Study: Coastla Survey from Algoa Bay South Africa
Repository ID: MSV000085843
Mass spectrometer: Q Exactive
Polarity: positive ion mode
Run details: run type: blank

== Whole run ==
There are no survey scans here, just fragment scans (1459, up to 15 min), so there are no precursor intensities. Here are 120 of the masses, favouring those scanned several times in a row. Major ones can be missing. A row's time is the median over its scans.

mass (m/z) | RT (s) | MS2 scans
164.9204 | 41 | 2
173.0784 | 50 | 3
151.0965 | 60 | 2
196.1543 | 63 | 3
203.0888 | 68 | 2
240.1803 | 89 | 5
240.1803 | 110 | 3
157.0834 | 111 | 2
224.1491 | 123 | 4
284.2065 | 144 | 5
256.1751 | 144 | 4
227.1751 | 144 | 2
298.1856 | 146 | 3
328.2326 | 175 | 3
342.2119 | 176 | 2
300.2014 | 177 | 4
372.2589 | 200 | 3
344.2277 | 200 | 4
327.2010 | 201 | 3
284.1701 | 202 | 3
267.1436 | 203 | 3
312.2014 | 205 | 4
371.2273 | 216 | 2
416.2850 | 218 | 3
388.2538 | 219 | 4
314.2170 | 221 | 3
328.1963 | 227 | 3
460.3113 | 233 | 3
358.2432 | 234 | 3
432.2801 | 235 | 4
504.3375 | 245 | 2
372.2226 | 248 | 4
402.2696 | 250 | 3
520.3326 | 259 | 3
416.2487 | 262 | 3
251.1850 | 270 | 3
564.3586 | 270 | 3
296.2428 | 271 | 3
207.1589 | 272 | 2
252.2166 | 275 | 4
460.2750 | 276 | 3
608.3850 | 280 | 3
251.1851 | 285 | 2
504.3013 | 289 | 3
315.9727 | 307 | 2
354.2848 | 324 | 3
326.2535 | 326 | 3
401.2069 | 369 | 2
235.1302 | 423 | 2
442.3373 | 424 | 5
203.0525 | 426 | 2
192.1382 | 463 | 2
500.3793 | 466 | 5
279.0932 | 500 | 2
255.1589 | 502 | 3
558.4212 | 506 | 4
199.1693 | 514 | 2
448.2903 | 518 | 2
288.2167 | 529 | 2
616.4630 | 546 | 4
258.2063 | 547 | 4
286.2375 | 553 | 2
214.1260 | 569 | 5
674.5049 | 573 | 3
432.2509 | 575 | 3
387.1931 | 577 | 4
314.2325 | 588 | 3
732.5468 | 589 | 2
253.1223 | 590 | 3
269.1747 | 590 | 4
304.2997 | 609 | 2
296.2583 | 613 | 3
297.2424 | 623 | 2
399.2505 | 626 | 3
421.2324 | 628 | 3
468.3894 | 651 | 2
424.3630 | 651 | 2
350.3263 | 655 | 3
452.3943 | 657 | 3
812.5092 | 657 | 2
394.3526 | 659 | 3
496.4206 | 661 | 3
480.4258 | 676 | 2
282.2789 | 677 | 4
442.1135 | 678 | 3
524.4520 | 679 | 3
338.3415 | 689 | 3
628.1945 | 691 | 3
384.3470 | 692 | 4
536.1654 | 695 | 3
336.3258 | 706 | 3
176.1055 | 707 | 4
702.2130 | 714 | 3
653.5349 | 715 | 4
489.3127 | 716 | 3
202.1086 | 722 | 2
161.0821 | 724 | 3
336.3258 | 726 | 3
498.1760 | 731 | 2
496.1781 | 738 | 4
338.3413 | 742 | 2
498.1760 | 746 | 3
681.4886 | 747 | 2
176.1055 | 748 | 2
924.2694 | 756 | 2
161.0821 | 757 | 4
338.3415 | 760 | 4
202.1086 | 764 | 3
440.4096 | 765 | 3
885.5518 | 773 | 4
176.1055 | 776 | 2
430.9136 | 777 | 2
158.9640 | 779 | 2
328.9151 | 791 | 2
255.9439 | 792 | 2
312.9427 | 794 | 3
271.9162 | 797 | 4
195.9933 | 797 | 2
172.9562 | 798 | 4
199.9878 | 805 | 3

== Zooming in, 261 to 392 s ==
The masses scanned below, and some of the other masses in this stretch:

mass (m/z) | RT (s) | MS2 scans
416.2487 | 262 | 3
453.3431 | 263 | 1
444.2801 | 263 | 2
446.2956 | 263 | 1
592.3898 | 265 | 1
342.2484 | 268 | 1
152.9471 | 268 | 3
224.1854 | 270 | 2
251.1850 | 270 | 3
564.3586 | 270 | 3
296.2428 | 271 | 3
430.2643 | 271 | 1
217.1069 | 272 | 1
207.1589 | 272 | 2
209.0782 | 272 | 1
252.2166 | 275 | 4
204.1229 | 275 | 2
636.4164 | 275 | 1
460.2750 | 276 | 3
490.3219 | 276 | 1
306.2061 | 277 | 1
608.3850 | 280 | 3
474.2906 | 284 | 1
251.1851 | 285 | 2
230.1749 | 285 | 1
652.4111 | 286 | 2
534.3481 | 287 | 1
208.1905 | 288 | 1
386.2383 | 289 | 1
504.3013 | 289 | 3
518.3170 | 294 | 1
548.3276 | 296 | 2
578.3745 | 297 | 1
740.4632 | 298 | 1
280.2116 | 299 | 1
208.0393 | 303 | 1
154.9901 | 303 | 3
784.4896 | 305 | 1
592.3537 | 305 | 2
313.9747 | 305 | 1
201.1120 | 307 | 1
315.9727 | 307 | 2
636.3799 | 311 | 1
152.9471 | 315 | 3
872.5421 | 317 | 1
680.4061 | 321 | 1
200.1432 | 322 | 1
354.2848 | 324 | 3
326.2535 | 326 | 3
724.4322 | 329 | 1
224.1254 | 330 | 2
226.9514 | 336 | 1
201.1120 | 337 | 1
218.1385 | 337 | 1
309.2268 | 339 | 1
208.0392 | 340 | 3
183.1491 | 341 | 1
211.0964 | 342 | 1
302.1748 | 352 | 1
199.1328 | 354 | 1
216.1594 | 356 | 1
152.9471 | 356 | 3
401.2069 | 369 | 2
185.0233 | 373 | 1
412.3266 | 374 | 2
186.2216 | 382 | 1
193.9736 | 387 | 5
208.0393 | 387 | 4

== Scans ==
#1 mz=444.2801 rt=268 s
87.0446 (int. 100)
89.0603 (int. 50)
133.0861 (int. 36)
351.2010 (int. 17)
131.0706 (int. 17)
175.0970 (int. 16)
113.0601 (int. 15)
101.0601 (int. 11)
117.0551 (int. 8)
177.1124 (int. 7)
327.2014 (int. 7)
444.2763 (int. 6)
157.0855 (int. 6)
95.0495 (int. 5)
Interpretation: Ion C19H42NO10+, likely [M+NH4]+ of C19H38O10; structure open. Estimated probability 0.89. Likely class: Organooxygen compounds.
Assigned peaks:
m/z 87.0446 C4H7O2+
m/z 89.0603 C4H9O2+
m/z 95.0495 C6H7O+
m/z 101.0601 C5H9O2+
m/z 113.0601 C6H9O2+
m/z 117.0551 C5H9O3+
m/z 131.0706 C6H11O3+
m/z 133.0861 C6H13O3+
m/z 157.0855 C8H13O3+
m/z 175.0970 C8H15O4+
m/z 177.1124 C8H17O4+
m/z 327.2014 C14H31O8+
m/z 444.2763 C19H42NO10+ (precursor)

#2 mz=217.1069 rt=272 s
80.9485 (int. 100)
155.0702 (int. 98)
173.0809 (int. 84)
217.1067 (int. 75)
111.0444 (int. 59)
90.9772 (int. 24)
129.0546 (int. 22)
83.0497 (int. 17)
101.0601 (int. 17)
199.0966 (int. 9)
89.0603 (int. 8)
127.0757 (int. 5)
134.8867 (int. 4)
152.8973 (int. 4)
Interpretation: Ion C10H17O5+, likely [M+H]+ of C10H16O5; structure open. Estimated probability 0.77.
Assigned peaks:
m/z 83.0497 C5H7O+
m/z 89.0603 C4H9O2+
m/z 101.0601 C5H9O2+
m/z 111.0444 C6H7O2+
m/z 127.0757 C7H11O2+ loss of C3H6O3
m/z 129.0546 C6H9O3+ loss of C4H8O2
m/z 155.0702 C8H11O3+ loss of C2H6O2
m/z 173.0809 C8H13O4+ loss of C2H4O
m/z 199.0966 C10H15O4+ loss of H2O
m/z 217.1067 C10H17O5+ (precursor)
Candidates, with the chance of each:
Lactone G (AA-DEG), O=C1CCCCC(=O)OCCOCCO1 as [M+H]+: 0.29
bis(2-hydroxyethyl) hexanedioate, O=C(CCCCC(=O)OCCO)OCCO as [M+H-H2O]+: 0.05
none of these: 0.66

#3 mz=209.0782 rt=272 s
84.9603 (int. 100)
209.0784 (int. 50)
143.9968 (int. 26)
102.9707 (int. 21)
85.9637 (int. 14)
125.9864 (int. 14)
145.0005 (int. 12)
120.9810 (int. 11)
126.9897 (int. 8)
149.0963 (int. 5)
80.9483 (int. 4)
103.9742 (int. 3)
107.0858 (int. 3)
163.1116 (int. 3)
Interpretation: Ion formula C9H14NaO4+; adduct and structure open. This ion alone may not settle the call. Some main peaks are unassigned, so the spectrum may be mixed.

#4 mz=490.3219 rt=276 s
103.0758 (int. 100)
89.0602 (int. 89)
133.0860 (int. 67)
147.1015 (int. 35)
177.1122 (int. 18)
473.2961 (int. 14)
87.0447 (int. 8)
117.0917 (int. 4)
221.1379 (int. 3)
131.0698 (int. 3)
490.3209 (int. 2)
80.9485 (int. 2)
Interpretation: Likely COCCOCCOCCOCCOCCOCCOCCOCCOCCOCCO (C21H44O11, [M+NH4]+). Estimated probability 0.75. Likely class: Organooxygen compounds.
Assigned peaks:
m/z 87.0447 C4H7O2+
m/z 89.0602 C4H9O2+
m/z 103.0758 C5H11O2+
m/z 133.0860 C6H13O3+
m/z 147.1015 C7H15O3+
m/z 177.1122 C8H17O4+
m/z 473.2961 C21H45O11+ loss of NH3
m/z 490.3209 C21H48NO11+ (precursor)
Candidates for C21H44O11 [M+NH4]+, with the chance of each:
COCCOCCOCCOCCOCCOCCOCCOCCOCCOCCO: 0.75
none of these: 0.25

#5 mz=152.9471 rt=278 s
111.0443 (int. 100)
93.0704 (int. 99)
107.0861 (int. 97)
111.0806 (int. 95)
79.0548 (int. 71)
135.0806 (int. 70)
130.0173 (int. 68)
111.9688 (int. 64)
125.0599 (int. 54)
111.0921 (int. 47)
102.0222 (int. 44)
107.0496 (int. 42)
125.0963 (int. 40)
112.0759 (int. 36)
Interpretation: No annotation.

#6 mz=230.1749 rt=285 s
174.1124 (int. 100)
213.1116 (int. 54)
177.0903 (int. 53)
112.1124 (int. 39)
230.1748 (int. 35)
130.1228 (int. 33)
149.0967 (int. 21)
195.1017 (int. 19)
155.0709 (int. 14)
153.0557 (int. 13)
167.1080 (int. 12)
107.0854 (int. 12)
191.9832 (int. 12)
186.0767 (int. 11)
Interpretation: [M+H]+ of C12H23NO3; best candidate, uncertain: Icaridin, CCC(C)OC(=O)N1CCCCC1CCO. The call may need more than this one scan. Estimated probability 0.56.
Assigned peaks:
m/z 107.0854 C8H11+
m/z 112.1124 C7H14N+
m/z 130.1228 C7H16NO+
m/z 149.0967 C10H13O+
m/z 167.1080 C10H15O2+
m/z 174.1124 C8H16NO3+ loss of C4H8
m/z 230.1748 C12H24NO3+ (precursor)
Candidates for C12H23NO3 [M+H]+, with the chance of each:
Icaridin, CCC(C)OC(=O)N1CCCCC1CCO: 0.56
none of these: 0.44

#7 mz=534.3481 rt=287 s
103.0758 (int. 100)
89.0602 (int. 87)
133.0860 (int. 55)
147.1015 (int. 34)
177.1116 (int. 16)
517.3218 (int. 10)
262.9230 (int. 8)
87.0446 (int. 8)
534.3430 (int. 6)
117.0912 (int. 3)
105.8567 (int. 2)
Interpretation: Likely COCCOCCOCCOCCOCCOCCOCCOCCOCCOCCOCCO (C23H48O12, [M+NH4]+). Estimated probability 0.77. Likely class: Organooxygen compounds.
Assigned peaks:
m/z 87.0446 C4H7O2+
m/z 89.0602 C4H9O2+
m/z 103.0758 C5H11O2+
m/z 133.0860 C6H13O3+
m/z 147.1015 C7H15O3+
m/z 177.1116 C8H17O4+
m/z 517.3218 C23H49O12+ loss of NH3
Candidates for C23H48O12 [M+NH4]+, with the chance of each:
COCCOCCOCCOCCOCCOCCOCCOCCOCCOCCOCCO: 0.77
none of these: 0.23

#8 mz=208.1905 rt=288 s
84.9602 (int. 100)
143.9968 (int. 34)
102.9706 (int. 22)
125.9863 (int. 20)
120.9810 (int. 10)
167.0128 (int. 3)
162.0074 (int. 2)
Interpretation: Ion formula probably C10H26NO3+. The call may need more than this one scan. Some main peaks are unassigned, so the spectrum may be mixed.

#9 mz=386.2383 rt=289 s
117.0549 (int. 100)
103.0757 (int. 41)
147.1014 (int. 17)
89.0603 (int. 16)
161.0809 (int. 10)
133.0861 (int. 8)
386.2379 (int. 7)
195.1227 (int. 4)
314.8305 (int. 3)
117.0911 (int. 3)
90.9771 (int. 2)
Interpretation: [M+NH4]+ of C16H32O9; best candidate, uncertain: COCCOCCOCCOCCOCCOCCOCC(=O)OC. Estimated probability 0.68. Likely class: Carboxylic acids and derivatives.
Assigned peaks:
m/z 89.0603 C4H9O2+
m/z 103.0757 C5H11O2+
m/z 117.0549 C5H9O3+
m/z 133.0861 C6H13O3+
m/z 147.1014 C7H15O3+
m/z 161.0809 C7H13O4+
m/z 195.1227 C8H19O5+
m/z 386.2379 C16H36NO9+ (precursor)
Candidates for C16H32O9 [M+NH4]+, with the chance of each:
COCCOCCOCCOCCOCCOCCOCC(=O)OC: 0.68
COCCOCCOCCOCCOCCOCCOCCC(=O)O: 0.03
none of these: 0.29

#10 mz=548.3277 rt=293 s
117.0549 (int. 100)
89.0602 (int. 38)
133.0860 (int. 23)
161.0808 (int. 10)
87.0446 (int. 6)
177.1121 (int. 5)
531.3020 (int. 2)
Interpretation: Likely COC(=O)COCCOCCOCCOCCOCCOCCOCCOCCOCCOCCO (C23H46O13, [M+NH4]+). Estimated probability 0.73. Likely class: Carboxylic acids and derivatives.
Assigned peaks:
m/z 87.0446 C4H7O2+
m/z 89.0602 C4H9O2+
m/z 117.0549 C5H9O3+
m/z 133.0860 C6H13O3+
m/z 161.0808 C7H13O4+
m/z 177.1121 C8H17O4+
Candidates for C23H46O13 [M+NH4]+, with the chance of each:
COC(=O)COCCOCCOCCOCCOCCOCCOCCOCCOCCOCCO: 0.73
O=C(O)CCOCCOCCOCCOCCOCCOCCOCCOCCOCCOCCO: 0.04
none of these: 0.23

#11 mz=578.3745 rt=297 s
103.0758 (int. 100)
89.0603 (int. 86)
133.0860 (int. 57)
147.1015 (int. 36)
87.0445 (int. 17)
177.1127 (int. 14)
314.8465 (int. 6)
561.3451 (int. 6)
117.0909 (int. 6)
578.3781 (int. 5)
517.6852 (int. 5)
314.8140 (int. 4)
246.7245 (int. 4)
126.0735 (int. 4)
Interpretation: [M+NH4]+ of C25H52O13; best candidate, uncertain: COCCOCCOCCOCCOCCOCCOCCOCCOCCOCCOCCOCCO. Estimated probability 0.69. Likely class: Organooxygen compounds.
Assigned peaks:
m/z 87.0445 C4H7O2+
m/z 89.0603 C4H9O2+
m/z 103.0758 C5H11O2+
m/z 117.0909 C6H13O2+
m/z 133.0860 C6H13O3+
m/z 147.1015 C7H15O3+
m/z 177.1127 C8H17O4+
m/z 578.3781 C25H56NO13+ (precursor)
Candidates for C25H52O13 [M+NH4]+, with the chance of each:
COCCOCCOCCOCCOCCOCCOCCOCCOCCOCCOCCOCCO: 0.69
none of these: 0.31

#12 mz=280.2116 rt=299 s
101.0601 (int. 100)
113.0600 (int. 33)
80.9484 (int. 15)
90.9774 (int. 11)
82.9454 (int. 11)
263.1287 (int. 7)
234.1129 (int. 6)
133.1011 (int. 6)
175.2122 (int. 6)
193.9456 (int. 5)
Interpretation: Formula candidates: C13H30NO5+ 0.52. Assuming C13H30NO5+: fragment formulas: 133.1011 C10H13+, 113.0600 C6H9O2+, 101.0601 C5H9O2+.

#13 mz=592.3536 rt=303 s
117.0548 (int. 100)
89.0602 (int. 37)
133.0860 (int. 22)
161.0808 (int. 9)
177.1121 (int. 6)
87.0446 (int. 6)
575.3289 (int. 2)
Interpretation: Likely COC(=O)COCCOCCOCCOCCOCCOCCOCCOCCOCCOCCOCCO (C25H50O14, [M+NH4]+). Estimated probability 0.74. Likely class: Carboxylic acids and derivatives.
Assigned peaks:
m/z 87.0446 C4H7O2+
m/z 89.0602 C4H9O2+
m/z 117.0548 C5H9O3+
m/z 133.0860 C6H13O3+
m/z 161.0808 C7H13O4+
m/z 177.1121 C8H17O4+
Candidates for C25H50O14 [M+NH4]+, with the chance of each:
COC(=O)COCCOCCOCCOCCOCCOCCOCCOCCOCCOCCOCCO: 0.74
none of these: 0.26

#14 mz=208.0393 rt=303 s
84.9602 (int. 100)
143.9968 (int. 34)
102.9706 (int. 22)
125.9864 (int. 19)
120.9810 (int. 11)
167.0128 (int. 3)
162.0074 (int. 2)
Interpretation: Likely calcium adduct ion: CaC7H10N3O2+. Estimated probability 0.80.

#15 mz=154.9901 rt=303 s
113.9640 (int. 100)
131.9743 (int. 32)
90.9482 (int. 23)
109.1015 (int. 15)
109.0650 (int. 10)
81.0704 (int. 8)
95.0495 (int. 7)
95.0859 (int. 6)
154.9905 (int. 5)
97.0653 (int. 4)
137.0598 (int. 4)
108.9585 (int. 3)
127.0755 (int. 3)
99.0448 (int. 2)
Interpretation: Likely iron adduct ion: FeC4H7N2O+. Estimated probability 0.92.

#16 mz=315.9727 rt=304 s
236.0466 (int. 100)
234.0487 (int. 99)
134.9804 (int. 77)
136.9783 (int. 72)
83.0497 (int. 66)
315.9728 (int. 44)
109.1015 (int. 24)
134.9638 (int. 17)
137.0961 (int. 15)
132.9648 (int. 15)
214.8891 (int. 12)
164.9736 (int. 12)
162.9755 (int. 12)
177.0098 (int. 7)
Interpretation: Low-mass fragments fit 109.1015 C8H13+, 83.0497 C5H7O+.

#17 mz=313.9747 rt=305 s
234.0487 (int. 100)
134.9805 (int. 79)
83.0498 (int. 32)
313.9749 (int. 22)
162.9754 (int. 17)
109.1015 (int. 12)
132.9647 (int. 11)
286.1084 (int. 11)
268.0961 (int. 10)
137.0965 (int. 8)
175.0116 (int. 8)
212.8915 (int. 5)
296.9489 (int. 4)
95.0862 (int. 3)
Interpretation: Low-mass fragments fit 109.1015 C8H13+, 83.0498 C5H7O+. Formula candidates: C8H10BrN3NaO4+ 0.08.

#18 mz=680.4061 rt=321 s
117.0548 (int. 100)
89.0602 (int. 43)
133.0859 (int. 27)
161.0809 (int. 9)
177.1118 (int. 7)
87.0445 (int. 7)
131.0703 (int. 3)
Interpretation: [M+NH4]+ of C29H58O16; best candidate, uncertain: COC(=O)COCCOCCOCCOCCOCCOCCOCCOCCOCCOCCOCCOCCOCCO. Estimated probability 0.69.
Assigned peaks:
m/z 87.0445 C4H7O2+
m/z 89.0602 C4H9O2+
m/z 117.0548 C5H9O3+
m/z 133.0859 C6H13O3+
m/z 161.0809 C7H13O4+
m/z 177.1118 C8H17O4+
Candidates for C29H58O16 [M+NH4]+, with the chance of each:
COC(=O)COCCOCCOCCOCCOCCOCCOCCOCCOCCOCCOCCOCCOCCO: 0.69
O=C(O)CCOCCOCCOCCOCCOCCOCCOCCOCCOCCOCCOCCOCCOCCO: 0.03
none of these: 0.28

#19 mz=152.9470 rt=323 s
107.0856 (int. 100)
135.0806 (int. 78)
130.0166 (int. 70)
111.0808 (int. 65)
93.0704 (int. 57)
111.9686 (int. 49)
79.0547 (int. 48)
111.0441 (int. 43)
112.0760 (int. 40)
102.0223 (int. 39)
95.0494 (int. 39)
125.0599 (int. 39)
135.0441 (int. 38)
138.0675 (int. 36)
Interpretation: Unassigned.

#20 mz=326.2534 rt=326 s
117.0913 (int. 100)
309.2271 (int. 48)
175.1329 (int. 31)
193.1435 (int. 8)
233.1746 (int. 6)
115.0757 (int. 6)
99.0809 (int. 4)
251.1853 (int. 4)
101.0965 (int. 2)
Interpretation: [M+NH4]+ of C15H32O6; a weak lead is PPG (5), CC(O)COC(C)COC(C)COC(C)COC(C)CO or something close to it. Estimated probability 0.57. Likely class: Organooxygen compounds.
Assigned peaks:
m/z 99.0809 C6H11O+
m/z 115.0757 C6H11O2+
m/z 117.0913 C6H13O2+
m/z 175.1329 C9H19O3+
m/z 193.1435 C9H21O4+
m/z 233.1746 C12H25O4+
m/z 309.2271 C15H33O6+ loss of NH3
Candidates for C15H32O6 [M+NH4]+, with the chance of each:
PPG (5), CC(O)COC(C)COC(C)COC(C)COC(C)CO: 0.33
OCCCOCCCOCCCOCCCOCCCO: 0.22
CC(O)COCC(C)OCC(C)OCC(C)OCC(C)O (in silico): 0.06
CC(O)COC(C)COCC(C)OCC(C)OCC(C)O: 0.04
CC(O)COCC(C)OC(C)COCC(C)OC(C)CO: 0.03
none of these: 0.32

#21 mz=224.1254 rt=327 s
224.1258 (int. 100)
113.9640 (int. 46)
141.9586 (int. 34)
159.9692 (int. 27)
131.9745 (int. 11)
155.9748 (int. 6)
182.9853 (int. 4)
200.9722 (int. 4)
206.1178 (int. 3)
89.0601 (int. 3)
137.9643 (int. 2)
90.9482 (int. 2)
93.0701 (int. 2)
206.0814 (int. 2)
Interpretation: Ion formula C10H19NNaO3+; adduct and structure open. This ion alone may not settle the call. Some main peaks are unassigned, so the spectrum may be mixed.

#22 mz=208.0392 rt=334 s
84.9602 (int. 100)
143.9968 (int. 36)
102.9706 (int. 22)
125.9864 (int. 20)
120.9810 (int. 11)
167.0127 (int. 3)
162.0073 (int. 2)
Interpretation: Likely calcium adduct ion: CaC7H10N3O2+. Estimated probability 0.80.

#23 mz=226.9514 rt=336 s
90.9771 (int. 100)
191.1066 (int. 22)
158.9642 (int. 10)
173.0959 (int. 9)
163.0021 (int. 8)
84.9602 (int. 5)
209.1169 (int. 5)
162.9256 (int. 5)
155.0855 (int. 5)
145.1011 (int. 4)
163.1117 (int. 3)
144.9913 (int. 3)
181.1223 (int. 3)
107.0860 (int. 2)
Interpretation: Likely salt cluster ion. Estimated probability 0.97.

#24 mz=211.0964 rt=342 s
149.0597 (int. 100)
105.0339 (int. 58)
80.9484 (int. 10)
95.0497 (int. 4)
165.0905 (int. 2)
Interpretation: Likely 2-(2-Hydroxyethoxy)ethyl benzoate, O=C(OCCOCCO)c1ccccc1 (C11H14O4, [M+H]+). Estimated probability 0.81.
Assigned peaks:
m/z 95.0497 C6H7O+
m/z 105.0339 C7H5O+ benzoyl
m/z 149.0597 C9H9O2+ loss of C2H6O2
Candidates for C11H14O4 [M+H]+, with the chance of each:
2-(2-Hydroxyethoxy)ethyl benzoate, O=C(OCCOCCO)c1ccccc1: 0.81
none of these: 0.19

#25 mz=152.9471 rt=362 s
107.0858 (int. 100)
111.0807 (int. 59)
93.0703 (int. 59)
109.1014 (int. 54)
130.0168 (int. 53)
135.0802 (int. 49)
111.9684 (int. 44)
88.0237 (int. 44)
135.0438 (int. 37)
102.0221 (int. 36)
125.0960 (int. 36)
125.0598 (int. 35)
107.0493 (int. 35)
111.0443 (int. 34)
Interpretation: Unassigned.

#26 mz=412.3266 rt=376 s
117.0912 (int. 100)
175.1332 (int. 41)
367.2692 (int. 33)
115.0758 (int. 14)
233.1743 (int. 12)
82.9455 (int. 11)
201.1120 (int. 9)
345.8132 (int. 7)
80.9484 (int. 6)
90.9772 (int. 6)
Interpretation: Ion formula probably C20H46NO7+. Estimated probability 0.59.
Assigned peaks:
m/z 115.0758 C6H11O2+
m/z 117.0912 C6H13O2+
m/z 175.1332 C9H19O3+
m/z 201.1120 C10H17O4+
m/z 367.2692 C18H39O7+ loss of C2H7N
Candidates for C20H42O7 [M+NH4]+, with the chance of each:
CCOCC(C)OCC(C)OCC(C)OCC(C)OCC(C)OCC(C)O: 0.32
CCOC(C)COC(C)COC(C)COC(C)COC(C)COC(C)CO: 0.15
none of these: 0.53

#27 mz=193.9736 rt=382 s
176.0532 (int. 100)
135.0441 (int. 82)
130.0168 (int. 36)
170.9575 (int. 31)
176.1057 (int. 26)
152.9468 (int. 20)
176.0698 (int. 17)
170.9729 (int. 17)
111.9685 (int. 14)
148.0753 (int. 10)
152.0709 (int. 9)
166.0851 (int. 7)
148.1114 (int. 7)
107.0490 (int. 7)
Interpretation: No annotation.

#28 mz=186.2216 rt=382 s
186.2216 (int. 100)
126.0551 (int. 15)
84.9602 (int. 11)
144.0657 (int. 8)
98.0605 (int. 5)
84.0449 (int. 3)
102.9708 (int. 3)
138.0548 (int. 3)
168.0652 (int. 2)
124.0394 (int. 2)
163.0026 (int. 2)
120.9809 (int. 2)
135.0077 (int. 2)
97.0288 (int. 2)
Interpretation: Ion formula probably C12H28N+.

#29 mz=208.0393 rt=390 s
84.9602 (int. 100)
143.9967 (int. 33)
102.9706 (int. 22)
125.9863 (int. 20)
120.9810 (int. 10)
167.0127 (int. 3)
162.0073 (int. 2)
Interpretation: Likely calcium adduct ion: CaC7H10N3O2+. Estimated probability 0.80.

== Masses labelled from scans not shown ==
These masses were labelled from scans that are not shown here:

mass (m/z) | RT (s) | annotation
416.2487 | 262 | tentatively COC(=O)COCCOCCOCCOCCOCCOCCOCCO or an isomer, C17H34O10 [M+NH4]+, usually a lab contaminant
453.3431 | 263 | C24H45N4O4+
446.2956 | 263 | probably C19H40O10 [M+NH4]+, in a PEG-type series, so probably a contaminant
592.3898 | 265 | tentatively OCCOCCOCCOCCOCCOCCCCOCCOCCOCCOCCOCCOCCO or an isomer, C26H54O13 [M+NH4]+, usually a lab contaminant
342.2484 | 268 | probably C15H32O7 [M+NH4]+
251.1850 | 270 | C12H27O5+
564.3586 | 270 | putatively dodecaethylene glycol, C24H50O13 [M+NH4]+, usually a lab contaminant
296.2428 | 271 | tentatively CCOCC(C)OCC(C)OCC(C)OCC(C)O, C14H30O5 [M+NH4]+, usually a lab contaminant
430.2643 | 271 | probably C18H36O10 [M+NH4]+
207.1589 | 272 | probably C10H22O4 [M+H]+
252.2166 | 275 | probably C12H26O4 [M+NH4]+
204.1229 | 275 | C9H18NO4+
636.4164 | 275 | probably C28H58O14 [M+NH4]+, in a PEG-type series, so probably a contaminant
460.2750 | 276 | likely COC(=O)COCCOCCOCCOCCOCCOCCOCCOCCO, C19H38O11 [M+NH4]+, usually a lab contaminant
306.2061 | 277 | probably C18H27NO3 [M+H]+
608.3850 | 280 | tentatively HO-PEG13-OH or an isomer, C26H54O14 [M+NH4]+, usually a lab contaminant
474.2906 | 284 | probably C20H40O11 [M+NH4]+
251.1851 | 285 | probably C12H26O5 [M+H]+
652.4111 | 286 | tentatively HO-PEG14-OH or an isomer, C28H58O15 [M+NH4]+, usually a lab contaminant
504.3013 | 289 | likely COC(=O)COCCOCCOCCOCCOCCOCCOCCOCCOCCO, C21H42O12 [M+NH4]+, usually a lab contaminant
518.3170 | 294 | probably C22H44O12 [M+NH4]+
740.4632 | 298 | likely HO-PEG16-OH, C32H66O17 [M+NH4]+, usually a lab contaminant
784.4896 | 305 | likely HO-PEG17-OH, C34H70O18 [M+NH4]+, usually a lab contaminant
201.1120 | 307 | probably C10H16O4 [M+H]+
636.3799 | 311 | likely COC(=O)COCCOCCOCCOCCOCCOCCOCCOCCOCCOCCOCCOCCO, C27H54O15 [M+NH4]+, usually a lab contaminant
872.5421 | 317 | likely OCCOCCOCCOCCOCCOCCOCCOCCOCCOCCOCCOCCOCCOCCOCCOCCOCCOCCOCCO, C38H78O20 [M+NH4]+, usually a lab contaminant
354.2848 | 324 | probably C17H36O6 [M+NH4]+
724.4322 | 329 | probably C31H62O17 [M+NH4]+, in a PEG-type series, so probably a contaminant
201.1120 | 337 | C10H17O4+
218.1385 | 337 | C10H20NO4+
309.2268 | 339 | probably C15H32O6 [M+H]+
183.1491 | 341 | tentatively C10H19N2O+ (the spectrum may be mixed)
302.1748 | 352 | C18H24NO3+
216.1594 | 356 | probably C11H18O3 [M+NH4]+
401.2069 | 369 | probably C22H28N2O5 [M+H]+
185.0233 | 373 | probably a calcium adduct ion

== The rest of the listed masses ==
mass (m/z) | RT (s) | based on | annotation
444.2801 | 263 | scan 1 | probably C19H38O10 [M+NH4]+, in a PEG-type series, so probably a contaminant
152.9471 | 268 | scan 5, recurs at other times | unassigned (perhaps background, or a peak's tail)
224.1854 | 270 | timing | probably [M+NH4]+ of the molecule that gives 207.1589 (C10H22O4)
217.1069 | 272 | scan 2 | probably C10H16O5 [M+H]+
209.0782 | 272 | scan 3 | probably C9H14NaO4+ (the spectrum may be mixed)
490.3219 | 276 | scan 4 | likely COCCOCCOCCOCCOCCOCCOCCOCCOCCOCCO, C21H44O11 [M+NH4]+, usually a lab contaminant
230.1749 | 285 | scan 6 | tentatively Icaridin, C12H23NO3 [M+H]+
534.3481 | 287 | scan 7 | likely COCCOCCOCCOCCOCCOCCOCCOCCOCCOCCOCCO, C23H48O12 [M+NH4]+, usually a lab contaminant
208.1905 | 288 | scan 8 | tentatively C10H26NO3+ (the spectrum may be mixed)
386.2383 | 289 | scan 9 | tentatively COCCOCCOCCOCCOCCOCCOCC(=O)OC, C16H32O9 [M+NH4]+, usually a lab contaminant
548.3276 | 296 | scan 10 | likely COC(=O)COCCOCCOCCOCCOCCOCCOCCOCCOCCOCCO, C23H46O13 [M+NH4]+, usually a lab contaminant
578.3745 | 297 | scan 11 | tentatively COCCOCCOCCOCCOCCOCCOCCOCCOCCOCCOCCOCCO, C25H52O13 [M+NH4]+, usually a lab contaminant
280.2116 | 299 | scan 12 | unassigned
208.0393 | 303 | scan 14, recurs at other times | probably a calcium adduct ion (perhaps background, or a peak's tail)
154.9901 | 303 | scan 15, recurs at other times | probably an iron adduct ion (perhaps background, or a peak's tail)
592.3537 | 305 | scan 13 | likely COC(=O)COCCOCCOCCOCCOCCOCCOCCOCCOCCOCCOCCO, C25H50O14 [M+NH4]+, usually a lab contaminant
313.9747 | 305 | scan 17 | unassigned
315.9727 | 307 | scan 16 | unassigned
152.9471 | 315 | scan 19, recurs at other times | unassigned (perhaps background, or a peak's tail)
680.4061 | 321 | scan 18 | tentatively COC(=O)COCCOCCOCCOCCOCCOCCOCCOCCOCCOCCOCCOCCOCCO, C29H58O16 [M+NH4]+, usually a lab contaminant
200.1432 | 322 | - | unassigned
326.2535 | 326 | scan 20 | tentatively PPG (5) or an isomer, C15H32O6 [M+NH4]+, usually a lab contaminant
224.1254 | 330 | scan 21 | probably C10H19NNaO3+ (the spectrum may be mixed)
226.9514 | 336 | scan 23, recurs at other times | probably a salt cluster ion (perhaps background, or a peak's tail)
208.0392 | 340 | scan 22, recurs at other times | probably a calcium adduct ion (perhaps background, or a peak's tail)
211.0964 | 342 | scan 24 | likely 2-(2-Hydroxyethoxy)ethyl benzoate, C11H14O4 [M+H]+, usually a lab contaminant
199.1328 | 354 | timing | probably [M+H]+ of the molecule that gives 216.1594 (C11H18O3)
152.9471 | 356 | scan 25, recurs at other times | unassigned (perhaps background, or a peak's tail)
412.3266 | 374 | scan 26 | tentatively C20H46NO7+
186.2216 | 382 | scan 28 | tentatively C12H28N+
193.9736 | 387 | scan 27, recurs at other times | unassigned (perhaps background, or a peak's tail)
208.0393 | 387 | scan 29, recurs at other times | probably a calcium adduct ion (perhaps background, or a peak's tail)

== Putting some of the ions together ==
- At 272 s, 2 masses probably come from one molecule, C10H22O4: 207.1589 [M+H]+ and 224.1854 [M+NH4]+.
- At 356 s, 2 masses probably come from one molecule, C11H18O3: 216.1594 [M+NH4]+ and 199.1328 [M+H]+.